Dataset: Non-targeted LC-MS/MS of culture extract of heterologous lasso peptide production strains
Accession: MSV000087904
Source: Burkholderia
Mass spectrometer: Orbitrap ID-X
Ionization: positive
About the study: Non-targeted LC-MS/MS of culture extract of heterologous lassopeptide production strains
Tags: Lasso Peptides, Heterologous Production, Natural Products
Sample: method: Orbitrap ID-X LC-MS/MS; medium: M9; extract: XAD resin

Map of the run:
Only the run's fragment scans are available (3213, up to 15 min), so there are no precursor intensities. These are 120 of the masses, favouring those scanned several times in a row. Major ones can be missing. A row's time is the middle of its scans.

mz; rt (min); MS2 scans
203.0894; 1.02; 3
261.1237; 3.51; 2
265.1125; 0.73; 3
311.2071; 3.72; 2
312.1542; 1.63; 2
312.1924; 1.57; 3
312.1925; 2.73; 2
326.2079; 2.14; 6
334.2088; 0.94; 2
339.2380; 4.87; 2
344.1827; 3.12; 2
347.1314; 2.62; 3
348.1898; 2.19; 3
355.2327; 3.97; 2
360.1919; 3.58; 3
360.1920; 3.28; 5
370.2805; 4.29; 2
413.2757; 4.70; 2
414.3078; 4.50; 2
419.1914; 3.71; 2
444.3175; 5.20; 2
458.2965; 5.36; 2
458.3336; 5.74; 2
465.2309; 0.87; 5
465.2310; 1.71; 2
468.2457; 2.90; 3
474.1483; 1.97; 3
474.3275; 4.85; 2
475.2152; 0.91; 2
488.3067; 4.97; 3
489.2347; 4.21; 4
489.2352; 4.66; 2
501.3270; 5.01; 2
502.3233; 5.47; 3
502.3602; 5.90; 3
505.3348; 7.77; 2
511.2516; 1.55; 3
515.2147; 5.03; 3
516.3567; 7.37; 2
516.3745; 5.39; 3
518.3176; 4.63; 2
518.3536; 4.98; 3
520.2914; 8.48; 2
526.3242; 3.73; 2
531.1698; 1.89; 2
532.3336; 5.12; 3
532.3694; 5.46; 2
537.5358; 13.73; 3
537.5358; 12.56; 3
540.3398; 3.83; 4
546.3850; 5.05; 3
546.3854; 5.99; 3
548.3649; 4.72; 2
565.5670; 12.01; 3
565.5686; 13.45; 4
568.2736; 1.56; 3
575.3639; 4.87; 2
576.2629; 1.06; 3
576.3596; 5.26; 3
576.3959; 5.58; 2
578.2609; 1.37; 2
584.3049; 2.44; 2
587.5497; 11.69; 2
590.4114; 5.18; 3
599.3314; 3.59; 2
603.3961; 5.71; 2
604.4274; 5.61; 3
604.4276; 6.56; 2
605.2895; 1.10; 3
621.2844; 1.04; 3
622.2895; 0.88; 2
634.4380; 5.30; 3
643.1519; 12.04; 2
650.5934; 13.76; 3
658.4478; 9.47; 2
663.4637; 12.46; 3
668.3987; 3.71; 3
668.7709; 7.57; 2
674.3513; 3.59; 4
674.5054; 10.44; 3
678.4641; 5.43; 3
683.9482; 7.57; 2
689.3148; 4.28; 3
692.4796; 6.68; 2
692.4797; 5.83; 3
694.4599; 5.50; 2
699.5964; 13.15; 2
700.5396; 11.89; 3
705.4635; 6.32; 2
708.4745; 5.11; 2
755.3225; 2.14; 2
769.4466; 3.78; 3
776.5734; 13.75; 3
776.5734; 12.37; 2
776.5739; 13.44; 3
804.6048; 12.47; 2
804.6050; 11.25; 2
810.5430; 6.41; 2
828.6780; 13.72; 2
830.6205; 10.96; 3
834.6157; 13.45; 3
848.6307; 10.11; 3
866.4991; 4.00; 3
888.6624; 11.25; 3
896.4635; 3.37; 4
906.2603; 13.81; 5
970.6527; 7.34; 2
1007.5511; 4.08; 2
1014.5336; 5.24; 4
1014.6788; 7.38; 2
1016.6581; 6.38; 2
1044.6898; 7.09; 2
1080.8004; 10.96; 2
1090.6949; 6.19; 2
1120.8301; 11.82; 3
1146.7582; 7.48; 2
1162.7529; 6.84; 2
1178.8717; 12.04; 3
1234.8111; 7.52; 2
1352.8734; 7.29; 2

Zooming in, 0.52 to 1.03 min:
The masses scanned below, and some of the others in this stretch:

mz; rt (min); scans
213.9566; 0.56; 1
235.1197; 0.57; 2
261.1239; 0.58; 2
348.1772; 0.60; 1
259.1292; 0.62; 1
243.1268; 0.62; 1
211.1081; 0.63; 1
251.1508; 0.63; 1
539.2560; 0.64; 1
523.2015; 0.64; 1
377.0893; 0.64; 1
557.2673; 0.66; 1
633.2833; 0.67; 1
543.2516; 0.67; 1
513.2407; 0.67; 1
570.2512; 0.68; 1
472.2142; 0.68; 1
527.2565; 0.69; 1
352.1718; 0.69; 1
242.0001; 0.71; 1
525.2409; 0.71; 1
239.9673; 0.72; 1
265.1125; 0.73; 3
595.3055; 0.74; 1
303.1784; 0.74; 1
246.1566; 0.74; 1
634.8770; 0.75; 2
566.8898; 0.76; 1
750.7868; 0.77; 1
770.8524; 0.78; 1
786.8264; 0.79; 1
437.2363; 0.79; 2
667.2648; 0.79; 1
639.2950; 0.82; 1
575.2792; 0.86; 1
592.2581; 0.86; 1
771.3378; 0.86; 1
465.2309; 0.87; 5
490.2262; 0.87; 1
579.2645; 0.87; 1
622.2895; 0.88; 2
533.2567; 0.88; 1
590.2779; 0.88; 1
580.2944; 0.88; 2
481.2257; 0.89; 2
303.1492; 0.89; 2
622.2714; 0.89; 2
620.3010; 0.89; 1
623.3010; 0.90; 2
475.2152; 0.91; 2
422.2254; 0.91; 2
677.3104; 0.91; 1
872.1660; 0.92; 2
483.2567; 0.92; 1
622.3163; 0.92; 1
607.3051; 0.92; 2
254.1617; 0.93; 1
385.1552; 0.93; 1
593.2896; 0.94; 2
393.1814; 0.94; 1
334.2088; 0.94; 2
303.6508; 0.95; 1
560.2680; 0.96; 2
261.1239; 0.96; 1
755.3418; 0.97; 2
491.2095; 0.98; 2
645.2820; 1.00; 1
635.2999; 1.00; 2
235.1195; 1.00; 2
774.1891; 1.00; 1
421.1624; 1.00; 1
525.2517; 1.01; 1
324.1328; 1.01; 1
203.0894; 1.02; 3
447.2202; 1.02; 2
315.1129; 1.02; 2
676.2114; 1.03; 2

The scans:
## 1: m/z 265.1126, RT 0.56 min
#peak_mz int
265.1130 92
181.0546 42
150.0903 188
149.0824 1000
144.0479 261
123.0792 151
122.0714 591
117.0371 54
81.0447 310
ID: The ion is C12H17N4OS+. (p = 1.00).
Assigned peaks: 265.1130 precursor; 181.0546 C7H9N4S+ (C5H8O lost); 150.0903 C7H10N4+•; 149.0824 C7H9N4+; 144.0479 C6H10NOS+; 123.0792 C6H9N3+•; 122.0714 C6H8N3+; 117.0371 C5H9OS+; 81.0447 C4H5N2+

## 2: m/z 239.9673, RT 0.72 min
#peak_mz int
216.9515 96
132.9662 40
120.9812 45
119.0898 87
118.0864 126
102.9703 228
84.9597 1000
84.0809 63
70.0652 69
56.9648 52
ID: Reads as inorganic or metal-containing ion. (p = 0.80)

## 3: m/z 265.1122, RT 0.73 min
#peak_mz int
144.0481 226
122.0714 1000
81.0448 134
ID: The ion is C12H17N4OS+. (p = 1.00). Likely class: Diazines.
Assigned peaks: 144.0481 C6H10NOS+; 122.0714 C6H8N3+; 81.0448 C4H5N2+

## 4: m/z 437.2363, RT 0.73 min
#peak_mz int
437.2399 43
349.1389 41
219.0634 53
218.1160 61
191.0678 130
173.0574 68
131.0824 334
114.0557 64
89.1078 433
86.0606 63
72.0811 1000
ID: Likely formula C16H32N6O8 ([M+H]+, ion C16H33N6O8+). (p = 0.95).
Assigned peaks: 437.2399 precursor; 219.0634 C8H7N6O2+; 191.0678 C7H7N6O+; 173.0574 C7H5N6+; 131.0824 C5H11N2O2+; 114.0557 C5H8NO2+; 89.1078 C4H13N2+; 86.0606 C4H8NO+; 72.0811 C4H10N+

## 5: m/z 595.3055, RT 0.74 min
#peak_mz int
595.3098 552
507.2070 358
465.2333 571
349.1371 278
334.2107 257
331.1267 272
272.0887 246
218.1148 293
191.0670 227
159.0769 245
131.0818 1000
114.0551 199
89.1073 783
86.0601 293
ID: Small ions: 159.0769 C6H11N2O3+, 131.0818 C5H11N2O2+, 114.0551 C5H8NO2+, 89.1073 C4H13N2+, 86.0601 C4H8NO+.

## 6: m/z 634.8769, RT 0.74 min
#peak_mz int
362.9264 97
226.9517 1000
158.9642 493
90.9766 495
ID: Reads as salt cluster ion. (p = 0.80)

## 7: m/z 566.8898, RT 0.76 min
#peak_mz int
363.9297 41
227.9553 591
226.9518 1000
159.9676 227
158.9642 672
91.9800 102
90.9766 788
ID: Reads as salt cluster ion. (p = 0.80)

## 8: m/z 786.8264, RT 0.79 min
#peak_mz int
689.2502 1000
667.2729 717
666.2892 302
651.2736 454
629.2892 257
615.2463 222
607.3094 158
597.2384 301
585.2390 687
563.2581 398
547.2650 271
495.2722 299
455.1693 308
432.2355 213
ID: Reads as salt cluster ion (C11H7O18F6Na9K+). A better scan would help confirm this. (p = 0.89)

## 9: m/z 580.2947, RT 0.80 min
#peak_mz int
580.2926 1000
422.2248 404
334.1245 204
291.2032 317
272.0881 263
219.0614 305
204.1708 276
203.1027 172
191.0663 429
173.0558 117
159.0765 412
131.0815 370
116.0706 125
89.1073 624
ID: Small ions: 173.0558 C6H9N2O4+, 159.0765 C6H11N2O3+, 131.0815 C5H11N2O2+, 116.0706 C5H10NO2+, 89.1073 C4H13N2+.

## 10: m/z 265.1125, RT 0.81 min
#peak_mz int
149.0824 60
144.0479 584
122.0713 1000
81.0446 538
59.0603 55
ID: The ion is C12H17N4OS+. A better scan would help confirm this. (p = 0.97).
Assigned peaks: 149.0824 C7H9N4+; 144.0479 C6H10NOS+; 122.0713 C6H8N3+; 81.0446 C4H5N2+; 59.0603 C2H7N2+

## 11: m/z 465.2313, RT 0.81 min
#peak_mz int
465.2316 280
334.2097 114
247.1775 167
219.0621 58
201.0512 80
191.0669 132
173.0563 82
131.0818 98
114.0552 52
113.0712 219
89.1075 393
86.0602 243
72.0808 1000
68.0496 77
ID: Likely formula C17H32N6O9 ([M+H]+, ion C17H33N6O9+). (p = 0.96).
Assigned peaks: 465.2316 precursor; 131.0818 C5H11N2O2+; 114.0552 C5H8NO2+; 113.0712 C5H9N2O+; 89.1075 C4H13N2+; 86.0602 C4H8NO+; 72.0808 C4H10N+; 68.0496 C4H6N+
Candidates for C17H32N6O9 [M+H]+, with the chance of each: NCCCCNC(=O)C(CCCN(O)C=O)NC(=O)C(CO)NC(=O)C(N)C(O)C(=O)O (in silico) (17%); something else (83%)

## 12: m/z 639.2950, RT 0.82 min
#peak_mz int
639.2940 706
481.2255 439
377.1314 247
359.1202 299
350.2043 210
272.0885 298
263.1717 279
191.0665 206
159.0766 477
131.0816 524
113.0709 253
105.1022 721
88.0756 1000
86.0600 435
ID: [M+H]+ of C23H42N8O13; a weak lead is NCCCCNC(=O)C(CCCN(O)C=O)NC(=O)C(CO)NC(=O)C(NC(=O)C(CCCN(O)O)NC=O)C(O)C(=O)O or something close to it. (p = 0.51).
Assigned peaks: 639.2940 precursor; 481.2255 C17H33N6O10+; 359.1202 C13H19N4O8+; 350.2043 C13H28N5O6+; 263.1717 C10H23N4O4+; 191.0665 C6H11N2O5+; 159.0766 C6H11N2O3+; 131.0816 C5H11N2O2+; 113.0709 C5H9N2O+; 105.1022 C4H13N2O+; 88.0756 C4H10NO+; 86.0600 C4H8NO+

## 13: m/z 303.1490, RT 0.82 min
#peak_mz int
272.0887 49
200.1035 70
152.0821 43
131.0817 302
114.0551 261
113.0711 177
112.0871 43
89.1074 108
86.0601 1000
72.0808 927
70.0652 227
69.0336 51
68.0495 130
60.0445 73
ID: Ion formula probably C12H23N4O3S+. (p = 0.56).
Assigned peaks: 200.1035 C8H14N3O3+; 152.0821 C7H10N3O+; 131.0817 C5H11N2O2+; 114.0551 C5H8NO2+; 113.0711 C5H9N2O+; 112.0871 C5H10N3+; 89.1074 C4H13N2+; 86.0601 C4H8NO+; 72.0808 C4H10N+; 70.0652 C4H8N+; 69.0336 C4H5O+; 68.0495 C4H6N+; 60.0445 C2H6NO+

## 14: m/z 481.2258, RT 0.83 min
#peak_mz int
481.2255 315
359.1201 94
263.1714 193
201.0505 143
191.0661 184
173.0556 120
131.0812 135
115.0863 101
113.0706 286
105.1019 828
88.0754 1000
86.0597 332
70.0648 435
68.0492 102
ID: Small ions: 173.0556 C6H9N2O4+, 131.0812 C5H11N2O2+, 115.0863 C5H11N2O+, 113.0706 C5H9N2O+, 105.1019 C4H13N2O+, 88.0754 C4H10NO+, 86.0597 C4H8NO+, 70.0648 C4H8N+, 68.0492 C4H6N+. Commonly read as 70.0648 (proline immonium), though other structures fit. Tentative formulas, best first: C17H33N6O10+, score 0.10.

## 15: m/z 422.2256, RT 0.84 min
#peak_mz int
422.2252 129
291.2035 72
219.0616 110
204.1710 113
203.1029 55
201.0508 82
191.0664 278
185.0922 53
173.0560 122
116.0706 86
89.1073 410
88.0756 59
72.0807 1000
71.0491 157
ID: Likely formula C16H31N5O8 ([M+H]+, ion C16H32N5O8+). (p = 0.84).
Assigned peaks: 422.2252 precursor; 291.2035 C12H27N4O4+; 219.0616 C7H11N2O6+; 204.1710 C9H22N3O2+; 203.1029 C8H15N2O4+; 201.0508 C7H9N2O5+; 191.0664 C6H11N2O5+; 185.0922 C8H13N2O3+; 173.0560 C6H9N2O4+; 116.0706 C5H10NO2+; 89.1073 C4H13N2+; 88.0756 C4H10NO+; 72.0807 C4H10N+; 71.0491 C4H7O+

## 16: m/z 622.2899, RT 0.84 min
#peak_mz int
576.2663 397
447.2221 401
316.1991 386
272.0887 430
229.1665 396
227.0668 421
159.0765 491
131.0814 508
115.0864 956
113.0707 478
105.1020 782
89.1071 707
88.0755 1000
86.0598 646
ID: Ion formula probably C23H41N8O12+. What was isolated is the M+1 isotope of that ion. (p = 0.73)

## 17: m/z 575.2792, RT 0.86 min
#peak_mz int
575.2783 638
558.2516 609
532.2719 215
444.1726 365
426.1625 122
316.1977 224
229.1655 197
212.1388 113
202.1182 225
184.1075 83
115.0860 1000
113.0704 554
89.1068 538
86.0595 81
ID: Ion formula probably C22H39N8O10+. This ion alone may not settle the call. (p = 0.75).
Assigned peaks: 575.2783 precursor; 558.2516 C22H36N7O10+ (NH3 lost); 532.2719 C21H38N7O9+ (HNCO lost); 444.1726 C17H26N5O9+; 426.1625 C17H24N5O8+; 316.1977 C13H26N5O4+; 229.1655 C10H21N4O2+; 212.1388 C10H18N3O2+; 202.1182 C8H16N3O3+; 184.1075 C8H14N3O2+; 115.0860 C5H11N2O+; 113.0704 C5H9N2O+; 89.1068 C4H13N2+; 86.0595 C4H8NO+

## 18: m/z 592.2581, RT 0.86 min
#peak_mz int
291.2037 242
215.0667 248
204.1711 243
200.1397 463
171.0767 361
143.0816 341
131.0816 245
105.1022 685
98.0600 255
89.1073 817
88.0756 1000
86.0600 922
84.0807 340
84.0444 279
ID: Small ions: 171.0767 C7H11N2O3+, 143.0816 C6H11N2O2+, 131.0816 C5H11N2O2+, 105.1022 C4H13N2O+, 98.0600 C5H8NO+, 89.1073 C4H13N2+, 88.0756 C4H10NO+, 86.0600 C4H8NO+, 84.0807 C5H10N+, 84.0444 C4H6NO+. Commonly read as 84.0807 (lysine or pipecolate immonium), 84.0444 (glutamate or glutamine fragment), though other structures fit. Tentative formulas, best first: C21H42N3O16+, score 0.30.

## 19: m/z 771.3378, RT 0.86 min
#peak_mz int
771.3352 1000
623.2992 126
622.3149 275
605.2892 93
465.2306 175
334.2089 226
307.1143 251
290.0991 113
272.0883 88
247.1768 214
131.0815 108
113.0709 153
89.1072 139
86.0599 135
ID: Small ions: 131.0815 C5H11N2O2+, 113.0709 C5H9N2O+, 89.1072 C4H13N2+, 86.0599 C4H8NO+.

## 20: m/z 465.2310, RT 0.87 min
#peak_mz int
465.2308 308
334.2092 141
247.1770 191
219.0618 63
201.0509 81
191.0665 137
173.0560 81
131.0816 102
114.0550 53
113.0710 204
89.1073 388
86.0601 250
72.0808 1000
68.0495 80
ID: Likely formula C17H32N6O9 ([M+H]+, ion C17H33N6O9+). (p = 0.96). Likely class: Carboxylic acids and derivatives.
Assigned peaks: 465.2308 precursor; 334.2092 C13H28N5O5+; 247.1770 C10H23N4O3+; 201.0509 C7H9N2O5+; 191.0665 C6H11N2O5+; 173.0560 C6H9N2O4+; 131.0816 C5H11N2O2+; 114.0550 C5H8NO2+; 113.0710 C5H9N2O+; 89.1073 C4H13N2+; 86.0601 C4H8NO+; 72.0808 C4H10N+; 68.0495 C4H6N+
Candidates for C17H32N6O9 [M+H]+, with the chance of each: NCCCCNC(=O)C(CCCN(O)C=O)NC(=O)C(CO)NC(=O)C(N)C(O)C(=O)O (in silico) (17%); something else (83%)

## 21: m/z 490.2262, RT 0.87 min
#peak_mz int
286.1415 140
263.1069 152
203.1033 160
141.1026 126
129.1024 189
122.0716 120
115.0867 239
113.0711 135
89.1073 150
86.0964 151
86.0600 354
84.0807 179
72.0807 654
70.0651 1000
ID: Small ions: 141.1026 C7H13N2O+, 129.1024 C6H13N2O+, 122.0716 C6H8N3+, 115.0867 C5H11N2O+, 113.0711 C5H9N2O+, 89.1073 C4H13N2+, 86.0964 C5H12N+, 86.0600 C4H8NO+, 84.0807 C5H10N+, 72.0807 C4H10N+, 70.0651 C4H8N+. Commonly read as 86.0964 (leucine or isoleucine immonium), 84.0807 (lysine or pipecolate immonium), 70.0651 (proline immonium), though other structures fit. Tentative formulas, best first: C18H32N7O9+, score 0.26.

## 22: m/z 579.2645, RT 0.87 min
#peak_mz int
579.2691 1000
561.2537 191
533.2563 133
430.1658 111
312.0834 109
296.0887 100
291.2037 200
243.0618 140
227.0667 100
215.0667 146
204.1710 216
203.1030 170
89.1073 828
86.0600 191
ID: Neutral losses: H2O to 561.2537. Small ions: 89.1073 C4H13N2+, 86.0600 C4H8NO+.

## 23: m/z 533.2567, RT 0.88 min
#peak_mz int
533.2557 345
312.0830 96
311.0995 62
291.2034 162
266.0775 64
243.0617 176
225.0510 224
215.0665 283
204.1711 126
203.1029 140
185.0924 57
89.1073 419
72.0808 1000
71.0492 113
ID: [M+H]+ of C21H36N6O10; a weak lead is CC(N)C(=O)NC(CCC(=O)NC(CCCC(N)C(=O)O)C(=O)NC(C)C(=O)NC(C)C(=O)O)C(=O)O or something close to it. (p = 0.53). Likely class: Carboxylic acids and derivatives. A better scan would help confirm this.
Assigned peaks: 533.2557 precursor; 312.0830 C12H14N3O7+; 311.0995 C12H15N4O6+; 291.2034 C12H27N4O4+; 266.0775 C11H12N3O5+; 215.0665 C8H11N2O5+; 204.1711 C9H22N3O2+; 203.1029 C8H15N2O4+; 185.0924 C8H13N2O3+; 89.1073 C4H13N2+; 72.0808 C4H10N+; 71.0492 C4H7O+

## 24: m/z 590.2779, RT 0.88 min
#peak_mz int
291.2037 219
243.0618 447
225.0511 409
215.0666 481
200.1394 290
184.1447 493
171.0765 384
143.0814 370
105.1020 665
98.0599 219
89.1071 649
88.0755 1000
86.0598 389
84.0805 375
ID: Ion formula probably C23H40N7O11+. This ion alone may not settle the call. (p = 0.60).
Assigned peaks: 215.0666 C8H11N2O5+; 200.1394 C9H18N3O2+; 184.1447 C9H18N3O+; 171.0765 C7H11N2O3+; 143.0814 C6H11N2O2+; 105.1020 C4H13N2O+; 98.0599 C5H8NO+; 89.1071 C4H13N2+; 88.0755 C4H10NO+; 86.0598 C4H8NO+; 84.0805 C5H10N+

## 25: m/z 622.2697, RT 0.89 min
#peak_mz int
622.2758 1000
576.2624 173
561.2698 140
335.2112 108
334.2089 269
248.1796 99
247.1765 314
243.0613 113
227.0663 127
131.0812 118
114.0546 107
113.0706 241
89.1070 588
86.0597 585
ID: Neutral losses: CH2O2 to 576.2624. Small ions: 131.0812 C5H11N2O2+, 114.0546 C5H8NO2+, 113.0706 C5H9N2O+, 89.1070 C4H13N2+, 86.0597 C4H8NO+.

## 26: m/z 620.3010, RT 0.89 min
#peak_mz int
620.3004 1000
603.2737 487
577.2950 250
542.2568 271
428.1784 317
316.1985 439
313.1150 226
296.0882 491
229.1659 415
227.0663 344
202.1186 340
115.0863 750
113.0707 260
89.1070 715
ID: Neutral losses: NH3 to 603.2737, HNCO to 577.2950. Small ions: 115.0863 C5H11N2O+, 113.0707 C5H9N2O+, 89.1070 C4H13N2+.

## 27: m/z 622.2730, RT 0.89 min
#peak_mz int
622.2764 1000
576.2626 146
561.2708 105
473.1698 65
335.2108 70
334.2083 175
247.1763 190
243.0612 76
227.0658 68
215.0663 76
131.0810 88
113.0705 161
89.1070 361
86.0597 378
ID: Small ions: 131.0810 C5H11N2O2+, 113.0705 C5H9N2O+, 89.1070 C4H13N2+, 86.0597 C4H8NO+. Tentative formulas, best first: C28H40N5O11+, score 0.24.

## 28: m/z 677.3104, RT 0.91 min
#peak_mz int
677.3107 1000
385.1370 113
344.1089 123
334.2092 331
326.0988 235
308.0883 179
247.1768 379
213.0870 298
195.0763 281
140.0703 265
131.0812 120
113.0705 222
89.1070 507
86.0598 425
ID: Small ions: 140.0703 C7H10NO2+, 131.0812 C5H11N2O2+, 113.0705 C5H9N2O+, 89.1070 C4H13N2+, 86.0598 C4H8NO+.

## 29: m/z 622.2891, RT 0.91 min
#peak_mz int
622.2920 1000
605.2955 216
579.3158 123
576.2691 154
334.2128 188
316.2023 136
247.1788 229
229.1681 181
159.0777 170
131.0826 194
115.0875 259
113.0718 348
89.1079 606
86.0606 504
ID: Likely formula C23H40N8O12 ([M+H]+, ion C23H41N8O12+). What was isolated is the M+1 isotope of that ion. (p = 0.85)

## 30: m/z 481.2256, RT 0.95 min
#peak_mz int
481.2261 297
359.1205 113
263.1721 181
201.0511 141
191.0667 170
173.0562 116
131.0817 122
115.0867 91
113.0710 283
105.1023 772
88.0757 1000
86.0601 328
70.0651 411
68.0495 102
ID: Small ions: 173.0562 C6H9N2O4+, 131.0817 C5H11N2O2+, 115.0867 C5H11N2O+, 113.0710 C5H9N2O+, 105.1023 C4H13N2O+, 88.0757 C4H10NO+, 86.0601 C4H8NO+, 70.0651 C4H8N+, 68.0495 C4H6N+. Commonly read as 70.0651 (proline immonium), though other structures fit.

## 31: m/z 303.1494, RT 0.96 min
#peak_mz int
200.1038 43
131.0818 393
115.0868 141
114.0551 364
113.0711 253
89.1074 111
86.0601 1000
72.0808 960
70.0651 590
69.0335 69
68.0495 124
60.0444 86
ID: Ion formula probably C12H23N4O3S+. (p = 0.56).
Assigned peaks: 200.1038 C8H14N3O3+; 131.0818 C5H11N2O2+; 115.0868 C5H11N2O+; 114.0551 C5H8NO2+; 113.0711 C5H9N2O+; 89.1074 C4H13N2+; 86.0601 C4H8NO+; 72.0808 C4H10N+; 70.0651 C4H8N+; 69.0335 C4H5O+; 68.0495 C4H6N+; 60.0444 C2H6NO+

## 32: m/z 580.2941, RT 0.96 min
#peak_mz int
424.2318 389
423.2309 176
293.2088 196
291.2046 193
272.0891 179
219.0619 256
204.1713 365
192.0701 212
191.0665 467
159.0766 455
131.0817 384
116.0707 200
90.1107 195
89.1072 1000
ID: Small ions: 159.0766 C6H11N2O3+, 131.0817 C5H11N2O2+, 116.0707 C5H10NO2+, 89.1072 C4H13N2+.

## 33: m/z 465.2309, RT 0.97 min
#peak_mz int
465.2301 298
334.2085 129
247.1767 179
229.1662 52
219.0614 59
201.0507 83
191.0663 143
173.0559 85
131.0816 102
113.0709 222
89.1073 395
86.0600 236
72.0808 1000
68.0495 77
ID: Likely formula C17H32N6O9 ([M+H]+, ion C17H33N6O9+). (p = 0.96). Likely class: Carboxylic acids and derivatives.
Assigned peaks: 465.2301 precursor; 334.2085 C13H28N5O5+; 247.1767 C10H23N4O3+; 229.1662 C10H21N4O2+; 219.0614 C7H11N2O6+; 201.0507 C7H9N2O5+; 191.0663 C6H11N2O5+; 173.0559 C6H9N2O4+; 131.0816 C5H11N2O2+; 113.0709 C5H9N2O+; 89.1073 C4H13N2+; 86.0600 C4H8NO+; 72.0808 C4H10N+; 68.0495 C4H6N+
Candidates for C17H32N6O9 [M+H]+, with the chance of each: NCCCCNC(=O)C(CCCN(O)C=O)NC(=O)C(CO)NC(=O)C(N)C(O)C(=O)O (in silico) (17%); something else (83%)

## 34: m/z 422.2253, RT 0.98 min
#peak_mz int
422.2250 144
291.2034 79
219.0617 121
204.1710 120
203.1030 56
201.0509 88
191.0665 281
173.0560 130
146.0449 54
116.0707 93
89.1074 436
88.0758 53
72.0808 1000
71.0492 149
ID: Likely formula C16H31N5O8 ([M+H]+, ion C16H32N5O8+). (p = 0.84).
Assigned peaks: 422.2250 precursor; 291.2034 C12H27N4O4+; 219.0617 C7H11N2O6+; 204.1710 C9H22N3O2+; 203.1030 C8H15N2O4+; 201.0509 C7H9N2O5+; 191.0665 C6H11N2O5+; 173.0560 C6H9N2O4+; 146.0449 C5H8NO4+; 116.0707 C5H10NO2+; 89.1074 C4H13N2+; 88.0758 C4H10NO+; 72.0808 C4H10N+; 71.0492 C4H7O+

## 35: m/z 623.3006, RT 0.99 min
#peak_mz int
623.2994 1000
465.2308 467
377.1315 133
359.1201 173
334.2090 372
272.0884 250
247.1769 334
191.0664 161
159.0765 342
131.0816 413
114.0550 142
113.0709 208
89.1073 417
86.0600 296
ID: Likely formula C23H42N8O12 ([M+H]+, ion C23H43N8O12+). (p = 0.99).
Assigned peaks: 623.2994 precursor; 465.2308 C17H33N6O9+; 359.1201 C13H19N4O8+; 334.2090 C13H28N5O5+; 247.1769 C10H23N4O3+; 191.0664 C6H11N2O5+; 159.0765 C6H11N2O3+; 131.0816 C5H11N2O2+; 114.0550 C5H8NO2+; 113.0709 C5H9N2O+; 89.1073 C4H13N2+; 86.0600 C4H8NO+
Candidates for C23H42N8O12 [M+H]+, with the chance of each: Malleobactin X, NCCCCNC(=O)C(CCCN(O)C=O)NC(=O)C(CO)NC(=O)C(NC(=O)C(N)CCCN(O)C=O)C(O)C(=O)O (18%); Malleobactin B, NCCCCNC(=O)C(CCCN(O)C=O)NC(=O)C(CO)NC(=O)C(NC(=O)C(CCCNO)NC=O)C(O)C(=O)O (15%); something else (67%)

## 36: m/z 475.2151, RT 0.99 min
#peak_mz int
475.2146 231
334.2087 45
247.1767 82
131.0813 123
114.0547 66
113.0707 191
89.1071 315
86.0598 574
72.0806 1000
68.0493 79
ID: Ion formula probably C18H31N6O9+. (p = 0.53).
Assigned peaks: 475.2146 precursor; 334.2087 C13H28N5O5+; 247.1767 C10H23N4O3+; 131.0813 C5H11N2O2+; 114.0547 C5H8NO2+; 113.0707 C5H9N2O+; 89.1071 C4H13N2+; 86.0598 C4H8NO+; 72.0806 C4H10N+; 68.0493 C4H6N+

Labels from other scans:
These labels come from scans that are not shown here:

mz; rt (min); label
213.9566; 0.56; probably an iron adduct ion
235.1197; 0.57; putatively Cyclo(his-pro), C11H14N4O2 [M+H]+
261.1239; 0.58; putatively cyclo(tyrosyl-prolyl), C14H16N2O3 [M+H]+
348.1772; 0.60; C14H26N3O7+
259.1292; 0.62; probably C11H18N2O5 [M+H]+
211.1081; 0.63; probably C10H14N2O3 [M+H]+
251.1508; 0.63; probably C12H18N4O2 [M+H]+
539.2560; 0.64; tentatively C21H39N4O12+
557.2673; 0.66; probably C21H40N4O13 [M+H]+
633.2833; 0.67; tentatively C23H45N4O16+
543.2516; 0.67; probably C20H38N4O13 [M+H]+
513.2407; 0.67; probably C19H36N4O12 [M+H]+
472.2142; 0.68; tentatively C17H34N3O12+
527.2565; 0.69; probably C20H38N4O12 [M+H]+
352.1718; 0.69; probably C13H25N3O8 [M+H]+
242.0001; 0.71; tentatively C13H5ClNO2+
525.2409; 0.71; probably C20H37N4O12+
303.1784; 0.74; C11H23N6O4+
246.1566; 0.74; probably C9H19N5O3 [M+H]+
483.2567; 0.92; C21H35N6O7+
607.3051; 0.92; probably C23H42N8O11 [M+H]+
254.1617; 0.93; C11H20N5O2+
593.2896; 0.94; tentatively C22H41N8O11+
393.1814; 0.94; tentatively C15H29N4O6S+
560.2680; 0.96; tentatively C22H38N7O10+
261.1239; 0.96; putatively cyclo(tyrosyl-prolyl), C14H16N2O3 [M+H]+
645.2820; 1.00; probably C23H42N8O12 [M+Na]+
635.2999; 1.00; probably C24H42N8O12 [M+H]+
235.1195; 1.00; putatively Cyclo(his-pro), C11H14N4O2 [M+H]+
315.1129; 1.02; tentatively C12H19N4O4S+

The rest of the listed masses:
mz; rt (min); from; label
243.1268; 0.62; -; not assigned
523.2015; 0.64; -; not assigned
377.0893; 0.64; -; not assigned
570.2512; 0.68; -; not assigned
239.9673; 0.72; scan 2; probably an inorganic or metal-containing ion
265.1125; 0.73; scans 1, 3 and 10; C12H17N4OS+
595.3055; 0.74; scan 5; not assigned
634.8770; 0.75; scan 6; probably a salt cluster ion
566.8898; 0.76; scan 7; probably a salt cluster ion
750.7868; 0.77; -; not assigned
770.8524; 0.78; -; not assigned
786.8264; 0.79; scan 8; probably a salt cluster ion
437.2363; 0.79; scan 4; probably C16H32N6O8 [M+H]+
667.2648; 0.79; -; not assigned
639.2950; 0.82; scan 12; tentatively NCCCCNC(=O)C(CCCN(O)C=O)NC(=O)C(CO)NC(=O)C(NC(=O)C(CCCN(O)O)NC=O)C(O)C(=O)O or an isomer, C23H42N8O13 [M+H]+
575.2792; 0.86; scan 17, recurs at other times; tentatively C22H39N8O10+ (perhaps background, or a peak's tail)
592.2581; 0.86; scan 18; not assigned
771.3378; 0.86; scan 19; not assigned
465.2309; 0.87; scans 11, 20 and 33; probably C17H32N6O9 [M+H]+
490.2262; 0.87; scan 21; not assigned
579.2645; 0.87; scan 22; not assigned
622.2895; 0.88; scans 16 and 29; perhaps an isotope peak of C23H41N8O12+
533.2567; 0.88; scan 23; tentatively CC(N)C(=O)NC(CCC(=O)NC(CCCC(N)C(=O)O)C(=O)NC(C)C(=O)NC(C)C(=O)O)C(=O)O or an isomer, C21H36N6O10 [M+H]+
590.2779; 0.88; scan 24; tentatively C23H40N7O11+
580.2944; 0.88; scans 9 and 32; not assigned
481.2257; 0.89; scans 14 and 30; not assigned
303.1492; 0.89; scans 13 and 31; tentatively C12H23N4O3S+
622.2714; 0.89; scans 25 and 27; not assigned
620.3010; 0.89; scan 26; not assigned
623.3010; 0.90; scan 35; probably C23H42N8O12 [M+H]+
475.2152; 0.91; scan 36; tentatively C18H31N6O9+
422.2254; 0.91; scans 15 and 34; probably C16H31N5O8 [M+H]+
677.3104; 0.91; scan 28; not assigned
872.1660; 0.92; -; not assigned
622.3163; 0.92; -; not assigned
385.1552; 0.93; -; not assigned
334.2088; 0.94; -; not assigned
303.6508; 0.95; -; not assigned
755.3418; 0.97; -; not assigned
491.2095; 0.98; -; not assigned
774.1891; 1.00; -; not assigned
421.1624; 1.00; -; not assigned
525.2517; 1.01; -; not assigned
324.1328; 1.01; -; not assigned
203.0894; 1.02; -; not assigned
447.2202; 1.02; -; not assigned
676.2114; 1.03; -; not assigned